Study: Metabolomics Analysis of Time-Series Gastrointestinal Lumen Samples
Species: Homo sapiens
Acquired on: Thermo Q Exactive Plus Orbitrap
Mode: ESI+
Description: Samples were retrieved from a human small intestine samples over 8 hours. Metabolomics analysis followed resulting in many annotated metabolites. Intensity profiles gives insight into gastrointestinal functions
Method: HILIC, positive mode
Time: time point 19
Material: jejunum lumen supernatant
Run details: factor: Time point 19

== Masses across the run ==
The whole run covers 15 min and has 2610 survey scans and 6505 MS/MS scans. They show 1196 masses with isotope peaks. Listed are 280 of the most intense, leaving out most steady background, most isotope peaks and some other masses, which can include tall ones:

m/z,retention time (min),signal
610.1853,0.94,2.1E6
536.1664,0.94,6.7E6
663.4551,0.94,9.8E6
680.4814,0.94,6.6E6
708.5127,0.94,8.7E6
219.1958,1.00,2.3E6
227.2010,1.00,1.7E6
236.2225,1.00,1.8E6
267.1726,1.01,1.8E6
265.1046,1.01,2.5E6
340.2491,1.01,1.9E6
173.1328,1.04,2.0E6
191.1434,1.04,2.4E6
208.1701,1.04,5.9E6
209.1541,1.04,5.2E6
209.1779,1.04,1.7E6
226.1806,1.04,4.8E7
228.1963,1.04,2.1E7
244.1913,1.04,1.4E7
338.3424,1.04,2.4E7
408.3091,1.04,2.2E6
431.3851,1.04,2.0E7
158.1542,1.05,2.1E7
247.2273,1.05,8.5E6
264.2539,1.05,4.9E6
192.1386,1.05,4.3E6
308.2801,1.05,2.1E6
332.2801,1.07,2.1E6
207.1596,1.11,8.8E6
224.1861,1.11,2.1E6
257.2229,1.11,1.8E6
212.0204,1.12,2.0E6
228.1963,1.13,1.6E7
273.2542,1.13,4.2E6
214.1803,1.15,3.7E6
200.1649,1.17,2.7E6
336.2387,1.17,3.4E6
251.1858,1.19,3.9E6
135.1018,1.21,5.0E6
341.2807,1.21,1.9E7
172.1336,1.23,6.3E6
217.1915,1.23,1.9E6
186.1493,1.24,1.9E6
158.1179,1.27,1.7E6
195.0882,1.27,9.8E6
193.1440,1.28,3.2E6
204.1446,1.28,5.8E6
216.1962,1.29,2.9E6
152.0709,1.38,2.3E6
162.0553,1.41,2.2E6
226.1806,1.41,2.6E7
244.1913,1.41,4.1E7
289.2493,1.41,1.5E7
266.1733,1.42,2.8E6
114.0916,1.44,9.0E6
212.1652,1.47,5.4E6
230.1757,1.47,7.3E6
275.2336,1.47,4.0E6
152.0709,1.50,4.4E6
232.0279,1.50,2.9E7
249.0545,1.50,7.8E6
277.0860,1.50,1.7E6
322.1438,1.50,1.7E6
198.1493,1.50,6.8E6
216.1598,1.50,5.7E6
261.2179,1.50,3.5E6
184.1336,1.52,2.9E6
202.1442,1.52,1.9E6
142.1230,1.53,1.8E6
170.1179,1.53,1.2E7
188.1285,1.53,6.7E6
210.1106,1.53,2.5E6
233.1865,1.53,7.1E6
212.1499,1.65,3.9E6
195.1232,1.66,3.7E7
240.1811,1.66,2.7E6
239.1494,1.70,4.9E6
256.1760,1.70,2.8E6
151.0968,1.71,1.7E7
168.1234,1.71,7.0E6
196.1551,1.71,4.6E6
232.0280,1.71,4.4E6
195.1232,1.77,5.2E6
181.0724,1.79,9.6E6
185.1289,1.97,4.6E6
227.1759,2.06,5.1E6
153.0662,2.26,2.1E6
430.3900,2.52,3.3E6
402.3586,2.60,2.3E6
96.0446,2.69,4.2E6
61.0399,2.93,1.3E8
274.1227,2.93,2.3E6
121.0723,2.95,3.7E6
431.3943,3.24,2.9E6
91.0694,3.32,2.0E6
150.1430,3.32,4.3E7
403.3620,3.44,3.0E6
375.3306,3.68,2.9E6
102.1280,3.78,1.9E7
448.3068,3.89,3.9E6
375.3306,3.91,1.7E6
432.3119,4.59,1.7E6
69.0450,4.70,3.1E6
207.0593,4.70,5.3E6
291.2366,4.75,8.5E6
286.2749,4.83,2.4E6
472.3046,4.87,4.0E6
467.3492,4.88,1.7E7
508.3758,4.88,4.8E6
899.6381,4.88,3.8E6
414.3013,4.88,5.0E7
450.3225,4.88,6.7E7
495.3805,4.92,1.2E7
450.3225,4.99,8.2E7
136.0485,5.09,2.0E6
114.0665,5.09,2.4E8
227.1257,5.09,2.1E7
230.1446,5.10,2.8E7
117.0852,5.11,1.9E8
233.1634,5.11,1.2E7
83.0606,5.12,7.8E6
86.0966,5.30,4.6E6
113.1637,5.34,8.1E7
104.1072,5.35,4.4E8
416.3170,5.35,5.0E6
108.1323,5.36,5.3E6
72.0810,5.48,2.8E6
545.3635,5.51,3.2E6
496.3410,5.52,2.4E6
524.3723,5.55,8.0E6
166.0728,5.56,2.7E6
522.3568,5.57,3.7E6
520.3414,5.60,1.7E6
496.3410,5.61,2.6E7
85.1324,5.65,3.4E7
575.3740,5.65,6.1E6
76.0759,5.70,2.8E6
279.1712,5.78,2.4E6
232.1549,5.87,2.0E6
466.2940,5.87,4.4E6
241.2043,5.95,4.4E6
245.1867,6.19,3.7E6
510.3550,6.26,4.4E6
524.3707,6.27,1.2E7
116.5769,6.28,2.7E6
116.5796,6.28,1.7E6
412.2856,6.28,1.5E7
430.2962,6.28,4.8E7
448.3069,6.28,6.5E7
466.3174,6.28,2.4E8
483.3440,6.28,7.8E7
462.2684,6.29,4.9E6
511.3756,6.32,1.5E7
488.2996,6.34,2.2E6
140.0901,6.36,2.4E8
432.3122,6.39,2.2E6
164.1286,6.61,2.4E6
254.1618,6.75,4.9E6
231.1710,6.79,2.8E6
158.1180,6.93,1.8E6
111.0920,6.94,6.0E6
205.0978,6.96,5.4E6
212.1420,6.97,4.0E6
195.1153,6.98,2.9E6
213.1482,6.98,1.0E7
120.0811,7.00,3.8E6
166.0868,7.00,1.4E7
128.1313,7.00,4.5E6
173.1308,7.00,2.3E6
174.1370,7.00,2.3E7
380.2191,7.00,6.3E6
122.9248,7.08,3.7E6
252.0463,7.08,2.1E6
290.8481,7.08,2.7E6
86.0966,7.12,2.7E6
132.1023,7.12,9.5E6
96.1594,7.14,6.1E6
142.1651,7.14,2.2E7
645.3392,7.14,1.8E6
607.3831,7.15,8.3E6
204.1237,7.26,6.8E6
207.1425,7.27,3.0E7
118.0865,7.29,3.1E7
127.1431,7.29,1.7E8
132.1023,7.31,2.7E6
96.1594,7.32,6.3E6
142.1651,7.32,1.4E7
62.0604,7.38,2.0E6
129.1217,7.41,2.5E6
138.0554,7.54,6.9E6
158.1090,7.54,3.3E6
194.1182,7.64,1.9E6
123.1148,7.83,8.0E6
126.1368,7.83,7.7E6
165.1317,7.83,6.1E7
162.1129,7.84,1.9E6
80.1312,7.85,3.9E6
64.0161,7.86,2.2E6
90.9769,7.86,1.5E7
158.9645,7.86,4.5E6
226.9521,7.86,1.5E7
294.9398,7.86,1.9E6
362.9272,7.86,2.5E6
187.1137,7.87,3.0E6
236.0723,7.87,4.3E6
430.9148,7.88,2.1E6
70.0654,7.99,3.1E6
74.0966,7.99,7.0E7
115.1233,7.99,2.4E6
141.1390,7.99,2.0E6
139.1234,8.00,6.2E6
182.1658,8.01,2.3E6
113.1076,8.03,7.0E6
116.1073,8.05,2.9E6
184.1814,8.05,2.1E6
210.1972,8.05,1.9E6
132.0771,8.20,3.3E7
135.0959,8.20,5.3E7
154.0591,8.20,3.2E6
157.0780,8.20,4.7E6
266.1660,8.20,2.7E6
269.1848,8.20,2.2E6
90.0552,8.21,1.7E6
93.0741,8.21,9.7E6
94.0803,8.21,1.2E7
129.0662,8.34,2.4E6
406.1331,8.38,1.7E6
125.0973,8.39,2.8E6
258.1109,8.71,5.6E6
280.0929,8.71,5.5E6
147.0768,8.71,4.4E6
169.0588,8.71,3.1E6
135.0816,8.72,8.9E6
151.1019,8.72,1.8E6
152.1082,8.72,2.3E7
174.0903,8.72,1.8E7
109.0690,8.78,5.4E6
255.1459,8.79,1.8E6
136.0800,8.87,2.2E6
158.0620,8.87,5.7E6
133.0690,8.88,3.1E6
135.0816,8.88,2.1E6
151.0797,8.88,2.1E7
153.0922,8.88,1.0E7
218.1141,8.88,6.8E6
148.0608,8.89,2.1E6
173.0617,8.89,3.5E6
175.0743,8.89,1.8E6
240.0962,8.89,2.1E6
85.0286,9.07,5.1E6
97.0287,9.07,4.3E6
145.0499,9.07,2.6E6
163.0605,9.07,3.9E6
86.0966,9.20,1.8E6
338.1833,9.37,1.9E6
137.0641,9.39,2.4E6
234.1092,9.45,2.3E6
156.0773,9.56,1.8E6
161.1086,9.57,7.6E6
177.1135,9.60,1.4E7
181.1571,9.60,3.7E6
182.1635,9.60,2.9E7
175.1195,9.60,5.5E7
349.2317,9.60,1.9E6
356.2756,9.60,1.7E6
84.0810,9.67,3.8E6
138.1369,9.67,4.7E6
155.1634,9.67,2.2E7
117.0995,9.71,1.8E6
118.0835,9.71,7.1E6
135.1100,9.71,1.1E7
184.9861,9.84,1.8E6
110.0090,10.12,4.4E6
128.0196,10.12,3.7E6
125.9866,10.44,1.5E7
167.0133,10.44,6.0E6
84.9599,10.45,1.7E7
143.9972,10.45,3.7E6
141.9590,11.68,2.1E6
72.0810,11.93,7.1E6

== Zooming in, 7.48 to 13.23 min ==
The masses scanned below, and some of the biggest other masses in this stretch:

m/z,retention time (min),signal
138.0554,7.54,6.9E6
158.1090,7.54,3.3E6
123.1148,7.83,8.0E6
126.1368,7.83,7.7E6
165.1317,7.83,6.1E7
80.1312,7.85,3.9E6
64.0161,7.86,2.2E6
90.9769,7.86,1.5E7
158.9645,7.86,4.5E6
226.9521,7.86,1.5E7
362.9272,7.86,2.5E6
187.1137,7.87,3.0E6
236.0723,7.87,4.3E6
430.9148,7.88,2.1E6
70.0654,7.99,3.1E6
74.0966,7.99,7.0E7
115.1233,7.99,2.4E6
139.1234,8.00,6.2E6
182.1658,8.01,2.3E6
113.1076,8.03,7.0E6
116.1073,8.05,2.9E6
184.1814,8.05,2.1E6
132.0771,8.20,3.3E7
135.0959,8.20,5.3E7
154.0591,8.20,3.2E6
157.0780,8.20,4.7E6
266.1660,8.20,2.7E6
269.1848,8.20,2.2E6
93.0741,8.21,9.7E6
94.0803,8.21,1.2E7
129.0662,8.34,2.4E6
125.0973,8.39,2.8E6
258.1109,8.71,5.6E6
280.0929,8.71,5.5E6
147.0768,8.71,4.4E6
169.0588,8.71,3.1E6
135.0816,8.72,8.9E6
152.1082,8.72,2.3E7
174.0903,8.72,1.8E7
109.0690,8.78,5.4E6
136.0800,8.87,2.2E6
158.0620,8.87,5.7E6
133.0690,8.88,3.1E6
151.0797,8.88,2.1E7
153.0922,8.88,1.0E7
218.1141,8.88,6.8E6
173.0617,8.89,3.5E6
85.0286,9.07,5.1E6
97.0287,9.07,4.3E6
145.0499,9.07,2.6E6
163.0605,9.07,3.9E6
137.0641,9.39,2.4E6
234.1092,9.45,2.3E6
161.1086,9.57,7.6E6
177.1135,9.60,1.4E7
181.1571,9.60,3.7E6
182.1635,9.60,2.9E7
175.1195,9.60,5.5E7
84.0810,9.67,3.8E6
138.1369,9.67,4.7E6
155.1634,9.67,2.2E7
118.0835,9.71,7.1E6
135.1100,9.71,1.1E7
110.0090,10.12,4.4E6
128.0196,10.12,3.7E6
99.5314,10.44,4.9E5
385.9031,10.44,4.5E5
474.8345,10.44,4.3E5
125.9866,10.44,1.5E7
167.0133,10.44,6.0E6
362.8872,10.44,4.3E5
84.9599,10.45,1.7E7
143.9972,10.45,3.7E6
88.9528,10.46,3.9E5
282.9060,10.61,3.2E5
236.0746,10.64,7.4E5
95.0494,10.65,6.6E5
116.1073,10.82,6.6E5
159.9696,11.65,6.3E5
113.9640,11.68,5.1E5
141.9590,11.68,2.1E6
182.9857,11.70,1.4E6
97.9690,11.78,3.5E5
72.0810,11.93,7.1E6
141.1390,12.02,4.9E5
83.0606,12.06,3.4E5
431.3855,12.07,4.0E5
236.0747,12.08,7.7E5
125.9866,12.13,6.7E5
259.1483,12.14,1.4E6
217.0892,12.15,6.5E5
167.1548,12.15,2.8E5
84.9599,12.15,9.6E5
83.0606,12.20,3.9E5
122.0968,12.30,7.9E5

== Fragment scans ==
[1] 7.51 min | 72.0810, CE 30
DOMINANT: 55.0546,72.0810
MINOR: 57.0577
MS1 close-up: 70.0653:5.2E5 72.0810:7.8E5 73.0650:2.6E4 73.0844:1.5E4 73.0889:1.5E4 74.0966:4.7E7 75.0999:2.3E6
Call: Ion formula C4H10N+; adduct and structure open. (p = 1.00).
Peak formulas, by exact mass:
  72.0810: precursor
  55.0546: C4H7+ loss of NH3

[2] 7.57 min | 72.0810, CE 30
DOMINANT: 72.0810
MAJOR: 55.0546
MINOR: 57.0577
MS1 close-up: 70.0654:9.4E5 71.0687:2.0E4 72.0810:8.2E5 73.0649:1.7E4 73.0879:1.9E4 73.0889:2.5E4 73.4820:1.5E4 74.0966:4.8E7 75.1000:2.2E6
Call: Ion formula C4H10N+; adduct and structure open. (p = 1.00).
Peak formulas, by exact mass:
  72.0810: precursor
  55.0546: C4H7+ loss of NH3

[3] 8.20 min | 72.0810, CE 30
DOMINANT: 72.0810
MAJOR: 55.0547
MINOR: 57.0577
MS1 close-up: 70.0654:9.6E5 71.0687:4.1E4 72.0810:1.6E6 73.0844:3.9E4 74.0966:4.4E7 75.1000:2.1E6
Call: Ion formula C4H10N+; adduct and structure open. (p = 1.00).
Peak formulas, by exact mass:
  72.0810: precursor
  55.0547: C4H7+ loss of NH3

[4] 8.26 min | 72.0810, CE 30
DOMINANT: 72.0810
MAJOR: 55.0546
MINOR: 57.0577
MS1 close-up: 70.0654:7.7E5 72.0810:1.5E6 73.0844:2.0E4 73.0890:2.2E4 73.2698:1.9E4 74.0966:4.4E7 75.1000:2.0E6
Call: Ion formula C4H10N+; adduct and structure open. Possibly formed in the source. (p = 1.00).
Peak formulas, by exact mass:
  72.0810: precursor
  55.0546: C4H7+ loss of NH3

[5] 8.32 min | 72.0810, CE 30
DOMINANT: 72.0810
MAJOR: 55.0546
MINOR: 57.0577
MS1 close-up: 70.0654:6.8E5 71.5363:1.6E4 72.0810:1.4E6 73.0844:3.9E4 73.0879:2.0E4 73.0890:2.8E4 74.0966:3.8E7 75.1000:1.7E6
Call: Likely formula C4H9N ([M+H]+, ion C4H10N+). (p = 0.92).
Candidates, with the chance of each:
  Pyrrolidine, C1CCNC1 as [M+H]+, p=0.25
  1-amino-2-methylpropan-2-ol, CC(C)(O)CN as [M+H-H2O]+, p=0.05
  something else, p=0.70
Peak formulas, by exact mass:
  72.0810: precursor
  55.0546: C4H7+ loss of NH3

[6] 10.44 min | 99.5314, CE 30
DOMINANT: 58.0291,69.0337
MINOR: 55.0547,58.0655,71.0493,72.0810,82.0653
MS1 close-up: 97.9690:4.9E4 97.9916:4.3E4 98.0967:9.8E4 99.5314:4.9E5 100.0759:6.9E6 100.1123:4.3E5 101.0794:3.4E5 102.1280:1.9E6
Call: Not annotated.

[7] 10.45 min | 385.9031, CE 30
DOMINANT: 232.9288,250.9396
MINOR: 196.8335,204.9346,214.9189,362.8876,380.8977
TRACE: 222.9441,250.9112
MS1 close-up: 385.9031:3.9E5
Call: Reads as inorganic or metal-containing ion. (p = 0.80)

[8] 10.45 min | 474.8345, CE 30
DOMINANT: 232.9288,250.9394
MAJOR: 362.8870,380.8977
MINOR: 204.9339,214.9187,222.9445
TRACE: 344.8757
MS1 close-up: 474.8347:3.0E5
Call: Reads as inorganic or metal-containing ion. (p = 0.80)

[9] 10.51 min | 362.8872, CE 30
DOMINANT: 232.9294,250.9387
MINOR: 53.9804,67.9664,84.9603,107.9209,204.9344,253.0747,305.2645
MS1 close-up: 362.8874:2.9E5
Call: Reads as inorganic or metal-containing ion. (p = 0.80)

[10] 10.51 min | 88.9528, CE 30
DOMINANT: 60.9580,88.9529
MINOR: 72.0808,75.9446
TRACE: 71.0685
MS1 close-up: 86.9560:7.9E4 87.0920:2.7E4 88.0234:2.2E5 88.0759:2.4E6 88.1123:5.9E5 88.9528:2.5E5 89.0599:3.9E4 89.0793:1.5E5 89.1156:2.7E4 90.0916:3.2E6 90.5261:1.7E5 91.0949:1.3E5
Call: Reads as inorganic or metal-containing ion. (p = 0.80)

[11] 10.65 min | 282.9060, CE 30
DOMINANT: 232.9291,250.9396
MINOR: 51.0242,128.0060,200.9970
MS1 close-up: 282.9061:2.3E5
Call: Reads as inorganic or metal-containing ion. (p = 0.65)

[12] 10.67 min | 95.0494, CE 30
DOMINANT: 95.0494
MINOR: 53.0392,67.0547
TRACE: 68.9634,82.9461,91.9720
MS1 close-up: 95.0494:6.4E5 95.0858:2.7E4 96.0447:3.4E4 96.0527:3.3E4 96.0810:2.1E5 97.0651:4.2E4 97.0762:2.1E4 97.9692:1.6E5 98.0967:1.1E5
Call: Ion formula C6H7O+; adduct and structure open. (p = 1.00).
Candidates, with the chance of each:
  Phenol, Oc1ccccc1 as [M+H]+, p=0.16
  bicyclo[2.2.0]hex-5-en-2-one, O=C1CC2C=CC12 as [M+H]+, p=0.10
  5-Methylfurfuryl alcohol, Cc1ccc(CO)o1 as [M+H-H2O]+, p=0.05
  hex-3-en-5-yn-2-one, C#CC=CC(C)=O as [M+H]+, p=0.04
  something else, p=0.65
Peak formulas, by exact mass:
  95.0494: precursor
  67.0547: C5H7+ loss of CO
  53.0392: C4H5+ loss of C2H2O

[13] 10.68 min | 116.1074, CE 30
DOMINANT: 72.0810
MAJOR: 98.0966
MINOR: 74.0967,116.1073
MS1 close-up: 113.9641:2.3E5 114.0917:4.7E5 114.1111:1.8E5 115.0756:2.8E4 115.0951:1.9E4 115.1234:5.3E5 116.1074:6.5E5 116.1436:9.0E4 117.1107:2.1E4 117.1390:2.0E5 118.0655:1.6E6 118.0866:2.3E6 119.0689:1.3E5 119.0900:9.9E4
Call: Ion formula C6H14NO+; adduct and structure open. (p = 1.00).
Peak formulas, by exact mass:
  116.1073: precursor
  98.0966: C6H12N+ loss of H2O
  74.0967: C4H12N+ loss of C2H2O
  72.0810: C4H10N+ loss of C2H4O

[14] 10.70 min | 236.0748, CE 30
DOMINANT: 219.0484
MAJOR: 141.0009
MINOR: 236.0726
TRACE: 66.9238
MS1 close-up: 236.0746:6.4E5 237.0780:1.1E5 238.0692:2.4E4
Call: Ion formula C12H14NO2S+; adduct and structure open. (p = 0.92).
Peak formulas, by exact mass:
  236.0726: precursor
  219.0484: C12H11O2S+ loss of NH3
  141.0009: C6H5O2S+ loss of C6H9N

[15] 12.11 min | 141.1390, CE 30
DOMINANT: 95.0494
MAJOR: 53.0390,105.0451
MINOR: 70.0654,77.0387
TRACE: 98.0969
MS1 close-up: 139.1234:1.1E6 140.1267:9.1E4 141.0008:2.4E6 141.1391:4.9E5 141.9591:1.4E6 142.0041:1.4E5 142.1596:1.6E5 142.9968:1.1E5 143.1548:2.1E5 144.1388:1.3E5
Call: Likely formula C8H16N2 ([M+H]+, ion C8H17N2+). Some main peaks are unassigned, so the spectrum may be mixed. The spectrum may be mixed.

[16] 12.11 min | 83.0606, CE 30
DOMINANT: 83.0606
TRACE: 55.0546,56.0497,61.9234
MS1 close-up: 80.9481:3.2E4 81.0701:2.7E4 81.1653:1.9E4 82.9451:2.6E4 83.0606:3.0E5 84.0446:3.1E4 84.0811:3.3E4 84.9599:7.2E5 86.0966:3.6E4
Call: Likely formula C4H6N2 ([M+H]+, ion C4H7N2+).

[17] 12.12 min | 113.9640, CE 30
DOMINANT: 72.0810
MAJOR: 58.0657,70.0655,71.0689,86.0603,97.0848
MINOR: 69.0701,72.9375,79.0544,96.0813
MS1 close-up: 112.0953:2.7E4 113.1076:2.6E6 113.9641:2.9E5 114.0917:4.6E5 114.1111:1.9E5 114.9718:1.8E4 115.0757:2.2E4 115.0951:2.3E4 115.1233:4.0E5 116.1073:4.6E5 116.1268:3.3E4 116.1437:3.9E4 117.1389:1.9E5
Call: No annotation. The spectrum may be mixed.

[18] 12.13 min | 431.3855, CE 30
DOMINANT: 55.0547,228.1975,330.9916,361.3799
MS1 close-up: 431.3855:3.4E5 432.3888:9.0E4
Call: Tentative composition C24H51N2O4+.

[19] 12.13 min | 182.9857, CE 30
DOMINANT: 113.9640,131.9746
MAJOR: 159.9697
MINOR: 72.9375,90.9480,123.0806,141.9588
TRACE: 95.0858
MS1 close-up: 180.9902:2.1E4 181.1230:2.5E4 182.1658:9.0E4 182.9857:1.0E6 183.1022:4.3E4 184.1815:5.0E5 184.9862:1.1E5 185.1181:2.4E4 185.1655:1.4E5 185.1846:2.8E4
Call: Reads as inorganic or metal-containing ion. (p = 0.80)

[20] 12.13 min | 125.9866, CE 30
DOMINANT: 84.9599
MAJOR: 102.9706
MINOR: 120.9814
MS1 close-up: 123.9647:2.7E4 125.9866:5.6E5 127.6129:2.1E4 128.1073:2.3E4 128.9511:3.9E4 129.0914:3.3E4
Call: Probably not a sample metabolite as such: calcium adduct ion, CaC3H4NO2+. (p = 0.65)

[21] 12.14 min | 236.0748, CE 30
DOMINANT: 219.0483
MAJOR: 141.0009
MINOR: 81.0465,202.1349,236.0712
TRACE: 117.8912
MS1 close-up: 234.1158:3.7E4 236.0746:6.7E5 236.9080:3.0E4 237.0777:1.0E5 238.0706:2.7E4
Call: Tentative composition C12H14NO2S+. (p = 0.88).
Peak formulas, by exact mass:
  219.0483: C12H11O2S+ loss of NH3
  141.0009: C6H5O2S+ loss of C6H9N

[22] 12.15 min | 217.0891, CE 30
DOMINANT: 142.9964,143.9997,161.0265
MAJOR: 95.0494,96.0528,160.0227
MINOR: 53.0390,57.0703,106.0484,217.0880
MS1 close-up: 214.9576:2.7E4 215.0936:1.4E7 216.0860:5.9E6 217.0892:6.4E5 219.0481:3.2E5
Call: Probably not a sample metabolite as such: magnesium adduct ion, MgC4H16N3O4Na+. (p = 0.55)

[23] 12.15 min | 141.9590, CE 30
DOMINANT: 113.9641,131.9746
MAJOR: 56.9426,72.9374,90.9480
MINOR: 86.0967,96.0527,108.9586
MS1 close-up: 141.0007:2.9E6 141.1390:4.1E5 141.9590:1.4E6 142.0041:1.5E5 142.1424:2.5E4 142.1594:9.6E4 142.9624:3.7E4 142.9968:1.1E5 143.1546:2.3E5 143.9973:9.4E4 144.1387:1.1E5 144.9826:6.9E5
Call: Reads as inorganic or metal-containing ion. (p = 0.80)

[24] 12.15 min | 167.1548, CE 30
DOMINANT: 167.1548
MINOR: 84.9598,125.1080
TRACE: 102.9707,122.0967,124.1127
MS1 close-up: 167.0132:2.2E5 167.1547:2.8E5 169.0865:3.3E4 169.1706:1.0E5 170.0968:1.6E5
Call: Tentative composition C10H19N2+.

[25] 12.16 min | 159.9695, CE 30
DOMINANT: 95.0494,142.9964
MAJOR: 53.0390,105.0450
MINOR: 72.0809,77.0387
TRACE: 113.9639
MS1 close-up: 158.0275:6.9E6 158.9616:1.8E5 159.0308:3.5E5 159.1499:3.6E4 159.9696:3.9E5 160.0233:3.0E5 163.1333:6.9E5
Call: No annotation.

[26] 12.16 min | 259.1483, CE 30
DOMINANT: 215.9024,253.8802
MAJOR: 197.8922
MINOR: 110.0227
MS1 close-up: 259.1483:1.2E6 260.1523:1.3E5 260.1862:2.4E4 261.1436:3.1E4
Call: Reads as inorganic or metal-containing ion. A better scan would help confirm this. (p = 0.78)

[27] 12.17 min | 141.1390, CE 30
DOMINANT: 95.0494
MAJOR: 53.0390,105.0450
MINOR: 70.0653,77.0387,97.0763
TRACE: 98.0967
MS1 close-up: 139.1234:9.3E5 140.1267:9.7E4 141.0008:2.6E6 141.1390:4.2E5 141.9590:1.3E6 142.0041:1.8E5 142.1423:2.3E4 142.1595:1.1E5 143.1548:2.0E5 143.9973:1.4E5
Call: Likely formula C8H16N2 ([M+H]+, ion C8H17N2+). Some main peaks are unassigned, so the spectrum may be mixed. The spectrum may be mixed.

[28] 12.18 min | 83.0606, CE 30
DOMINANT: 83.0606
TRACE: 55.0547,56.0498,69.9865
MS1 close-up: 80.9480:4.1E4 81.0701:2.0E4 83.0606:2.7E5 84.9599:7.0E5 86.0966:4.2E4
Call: Likely formula C4H6N2 ([M+H]+, ion C4H7N2+).

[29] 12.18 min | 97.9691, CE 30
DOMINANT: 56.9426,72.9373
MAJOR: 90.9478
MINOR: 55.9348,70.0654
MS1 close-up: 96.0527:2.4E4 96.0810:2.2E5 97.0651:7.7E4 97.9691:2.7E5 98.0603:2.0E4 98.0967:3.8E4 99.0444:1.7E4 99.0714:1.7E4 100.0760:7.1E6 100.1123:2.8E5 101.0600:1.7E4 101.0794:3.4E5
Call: Reads as inorganic or metal-containing ion. (p = 0.80)

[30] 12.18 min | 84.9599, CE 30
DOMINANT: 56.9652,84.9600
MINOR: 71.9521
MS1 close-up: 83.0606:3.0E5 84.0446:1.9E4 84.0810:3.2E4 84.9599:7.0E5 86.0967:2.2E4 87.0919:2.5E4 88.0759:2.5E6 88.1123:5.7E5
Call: Reads as inorganic or metal-containing ion. A better scan would help confirm this. (p = 0.78)

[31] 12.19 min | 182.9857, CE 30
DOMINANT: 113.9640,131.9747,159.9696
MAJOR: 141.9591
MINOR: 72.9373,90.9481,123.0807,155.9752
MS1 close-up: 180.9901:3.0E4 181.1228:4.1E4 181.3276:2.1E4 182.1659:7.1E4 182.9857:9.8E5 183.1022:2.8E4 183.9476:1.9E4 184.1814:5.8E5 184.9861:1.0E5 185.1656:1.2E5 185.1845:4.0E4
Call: Reads as inorganic or metal-containing ion. (p = 0.80)

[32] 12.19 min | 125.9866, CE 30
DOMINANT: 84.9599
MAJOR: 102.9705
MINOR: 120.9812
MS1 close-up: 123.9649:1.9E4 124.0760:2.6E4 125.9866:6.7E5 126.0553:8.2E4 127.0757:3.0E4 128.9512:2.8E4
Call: Probably not a sample metabolite as such: calcium adduct ion, CaC3H4NO2+. (p = 0.65)

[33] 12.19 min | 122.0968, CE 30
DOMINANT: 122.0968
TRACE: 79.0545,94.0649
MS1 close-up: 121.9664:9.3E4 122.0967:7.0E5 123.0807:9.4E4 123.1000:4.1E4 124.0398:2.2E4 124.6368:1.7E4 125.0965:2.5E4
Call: Likely formula C8H11N ([M+H]+, ion C8H12N+). A better scan would help confirm this. (p = 0.90).
Candidates for C8H11N [M+H]+, with the chance of each:
  5-Ethyl-2-methylpyridine, CCc1ccc(C)nc1, p=0.37
  2,4,6-Trimethylpyridine, Cc1cc(C)nc(C)c1, p=0.09
  4-ethylaniline, CCc1ccc(N)cc1, p=0.09
  something else, p=0.45
Peak formulas, by exact mass:
  122.0968: precursor
  94.0649: C6H8N+ loss of C2H4
  79.0545: C6H7+ loss of C2H5N

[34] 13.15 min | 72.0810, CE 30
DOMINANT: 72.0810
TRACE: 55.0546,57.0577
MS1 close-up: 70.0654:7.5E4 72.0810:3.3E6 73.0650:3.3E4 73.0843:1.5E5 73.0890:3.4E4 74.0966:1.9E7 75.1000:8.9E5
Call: Likely formula C4H9N ([M+H]+, ion C4H10N+). (p = 0.92).
Candidates, with the chance of each:
  Pyrrolidine, C1CCNC1 as [M+H]+, p=0.25
  1-amino-2-methylpropan-2-ol, CC(C)(O)CN as [M+H-H2O]+, p=0.05
  something else, p=0.70
Peak formulas, by exact mass:
  72.0810: precursor
  55.0546: C4H7+ loss of NH3

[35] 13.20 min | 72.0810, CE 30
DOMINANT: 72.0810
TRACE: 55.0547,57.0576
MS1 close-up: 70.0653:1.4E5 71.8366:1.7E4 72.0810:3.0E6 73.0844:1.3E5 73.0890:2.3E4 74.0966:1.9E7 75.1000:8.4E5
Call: Likely formula C4H9N ([M+H]+, ion C4H10N+). (p = 0.92).
Candidates, with the chance of each:
  Pyrrolidine, C1CCNC1 as [M+H]+, p=0.25
  1-amino-2-methylpropan-2-ol, CC(C)(O)CN as [M+H-H2O]+, p=0.05
  something else, p=0.70
Peak formulas, by exact mass:
  72.0810: precursor
  55.0547: C4H7+ loss of NH3

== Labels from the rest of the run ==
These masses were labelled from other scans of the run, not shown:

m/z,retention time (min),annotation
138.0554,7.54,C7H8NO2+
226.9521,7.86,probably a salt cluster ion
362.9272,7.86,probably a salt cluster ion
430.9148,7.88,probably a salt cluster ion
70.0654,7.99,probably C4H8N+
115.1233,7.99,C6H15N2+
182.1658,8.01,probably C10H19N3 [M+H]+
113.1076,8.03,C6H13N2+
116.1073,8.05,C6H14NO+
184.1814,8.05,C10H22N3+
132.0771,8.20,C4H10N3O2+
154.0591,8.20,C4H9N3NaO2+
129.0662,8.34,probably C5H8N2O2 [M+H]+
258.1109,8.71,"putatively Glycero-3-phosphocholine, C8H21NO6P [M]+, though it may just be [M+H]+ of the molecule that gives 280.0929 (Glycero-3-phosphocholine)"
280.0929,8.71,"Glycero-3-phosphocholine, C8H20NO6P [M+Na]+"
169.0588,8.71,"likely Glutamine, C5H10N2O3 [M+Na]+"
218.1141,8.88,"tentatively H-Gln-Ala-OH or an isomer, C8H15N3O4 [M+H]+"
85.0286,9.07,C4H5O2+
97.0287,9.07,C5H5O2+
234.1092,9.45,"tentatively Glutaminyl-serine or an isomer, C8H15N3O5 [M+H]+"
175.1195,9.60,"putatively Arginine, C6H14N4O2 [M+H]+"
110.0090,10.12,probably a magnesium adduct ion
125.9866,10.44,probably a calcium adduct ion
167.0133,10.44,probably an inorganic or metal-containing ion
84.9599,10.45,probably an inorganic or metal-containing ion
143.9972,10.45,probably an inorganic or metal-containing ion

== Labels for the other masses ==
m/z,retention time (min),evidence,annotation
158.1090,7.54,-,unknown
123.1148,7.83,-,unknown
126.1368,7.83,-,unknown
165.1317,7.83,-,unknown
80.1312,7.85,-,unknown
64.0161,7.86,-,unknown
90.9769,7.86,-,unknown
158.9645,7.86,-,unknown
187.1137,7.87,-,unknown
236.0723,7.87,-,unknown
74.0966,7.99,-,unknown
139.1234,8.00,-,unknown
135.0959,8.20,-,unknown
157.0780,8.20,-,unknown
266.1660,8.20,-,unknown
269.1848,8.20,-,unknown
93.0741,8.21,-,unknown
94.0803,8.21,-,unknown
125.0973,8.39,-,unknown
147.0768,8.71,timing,probably [M+H]+ of the molecule that gives 169.0588 (likely Glutamine)
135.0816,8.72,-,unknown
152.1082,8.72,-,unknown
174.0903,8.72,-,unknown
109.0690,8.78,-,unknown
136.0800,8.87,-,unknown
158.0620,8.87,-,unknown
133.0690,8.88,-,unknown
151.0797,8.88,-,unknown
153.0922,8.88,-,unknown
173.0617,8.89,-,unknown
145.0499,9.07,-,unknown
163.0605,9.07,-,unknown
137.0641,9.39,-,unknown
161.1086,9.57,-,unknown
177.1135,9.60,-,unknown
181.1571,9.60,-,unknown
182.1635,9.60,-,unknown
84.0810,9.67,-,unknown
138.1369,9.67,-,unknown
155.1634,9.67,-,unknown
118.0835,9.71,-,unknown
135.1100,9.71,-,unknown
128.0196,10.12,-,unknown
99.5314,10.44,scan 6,unknown
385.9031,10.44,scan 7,probably an inorganic or metal-containing ion
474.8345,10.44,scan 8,probably an inorganic or metal-containing ion
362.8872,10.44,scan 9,probably an inorganic or metal-containing ion
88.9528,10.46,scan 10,probably an inorganic or metal-containing ion
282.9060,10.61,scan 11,probably an inorganic or metal-containing ion
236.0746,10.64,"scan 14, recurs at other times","C12H14NO2S+ (perhaps background, or a peak's tail)"
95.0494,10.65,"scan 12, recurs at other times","C6H7O+ (perhaps background, or a peak's tail)"
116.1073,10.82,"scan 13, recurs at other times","C6H14NO+ (perhaps background, or a peak's tail)"
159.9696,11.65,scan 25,unknown
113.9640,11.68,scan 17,unknown
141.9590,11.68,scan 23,probably an inorganic or metal-containing ion
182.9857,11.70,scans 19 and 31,probably an inorganic or metal-containing ion
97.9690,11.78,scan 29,probably an inorganic or metal-containing ion
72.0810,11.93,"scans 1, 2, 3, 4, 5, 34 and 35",probably C4H9N [M+H]+
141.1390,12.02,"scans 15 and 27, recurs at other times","probably C8H16N2 [M+H]+ (the spectrum may be mixed) (perhaps background, or a peak's tail)"
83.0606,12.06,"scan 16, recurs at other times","probably C4H6N2 [M+H]+ (perhaps background, or a peak's tail)"
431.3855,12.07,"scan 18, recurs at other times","tentatively C24H51N2O4+ (perhaps background, or a peak's tail)"
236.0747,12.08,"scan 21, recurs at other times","tentatively C12H14NO2S+ (perhaps background, or a peak's tail)"
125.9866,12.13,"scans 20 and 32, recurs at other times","probably a calcium adduct ion (perhaps background, or a peak's tail)"
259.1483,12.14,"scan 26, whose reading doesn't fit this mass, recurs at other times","unknown (perhaps background, or a peak's tail)"
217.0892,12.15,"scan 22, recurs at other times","probably a magnesium adduct ion (perhaps background, or a peak's tail)"
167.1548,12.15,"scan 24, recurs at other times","tentatively C10H19N2+ (perhaps background, or a peak's tail)"
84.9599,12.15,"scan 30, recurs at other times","probably an inorganic or metal-containing ion (perhaps background, or a peak's tail)"
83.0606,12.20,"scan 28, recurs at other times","probably C4H6N2 [M+H]+ (perhaps background, or a peak's tail)"
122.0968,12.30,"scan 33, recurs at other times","probably C8H11N [M+H]+ (perhaps background, or a peak's tail)"

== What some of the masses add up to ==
- At 8.71 min, 2 masses probably come from one molecule, likely Glutamine (C5H10N2O3): 169.0588 [M+Na]+ and 147.0768 [M+H]+.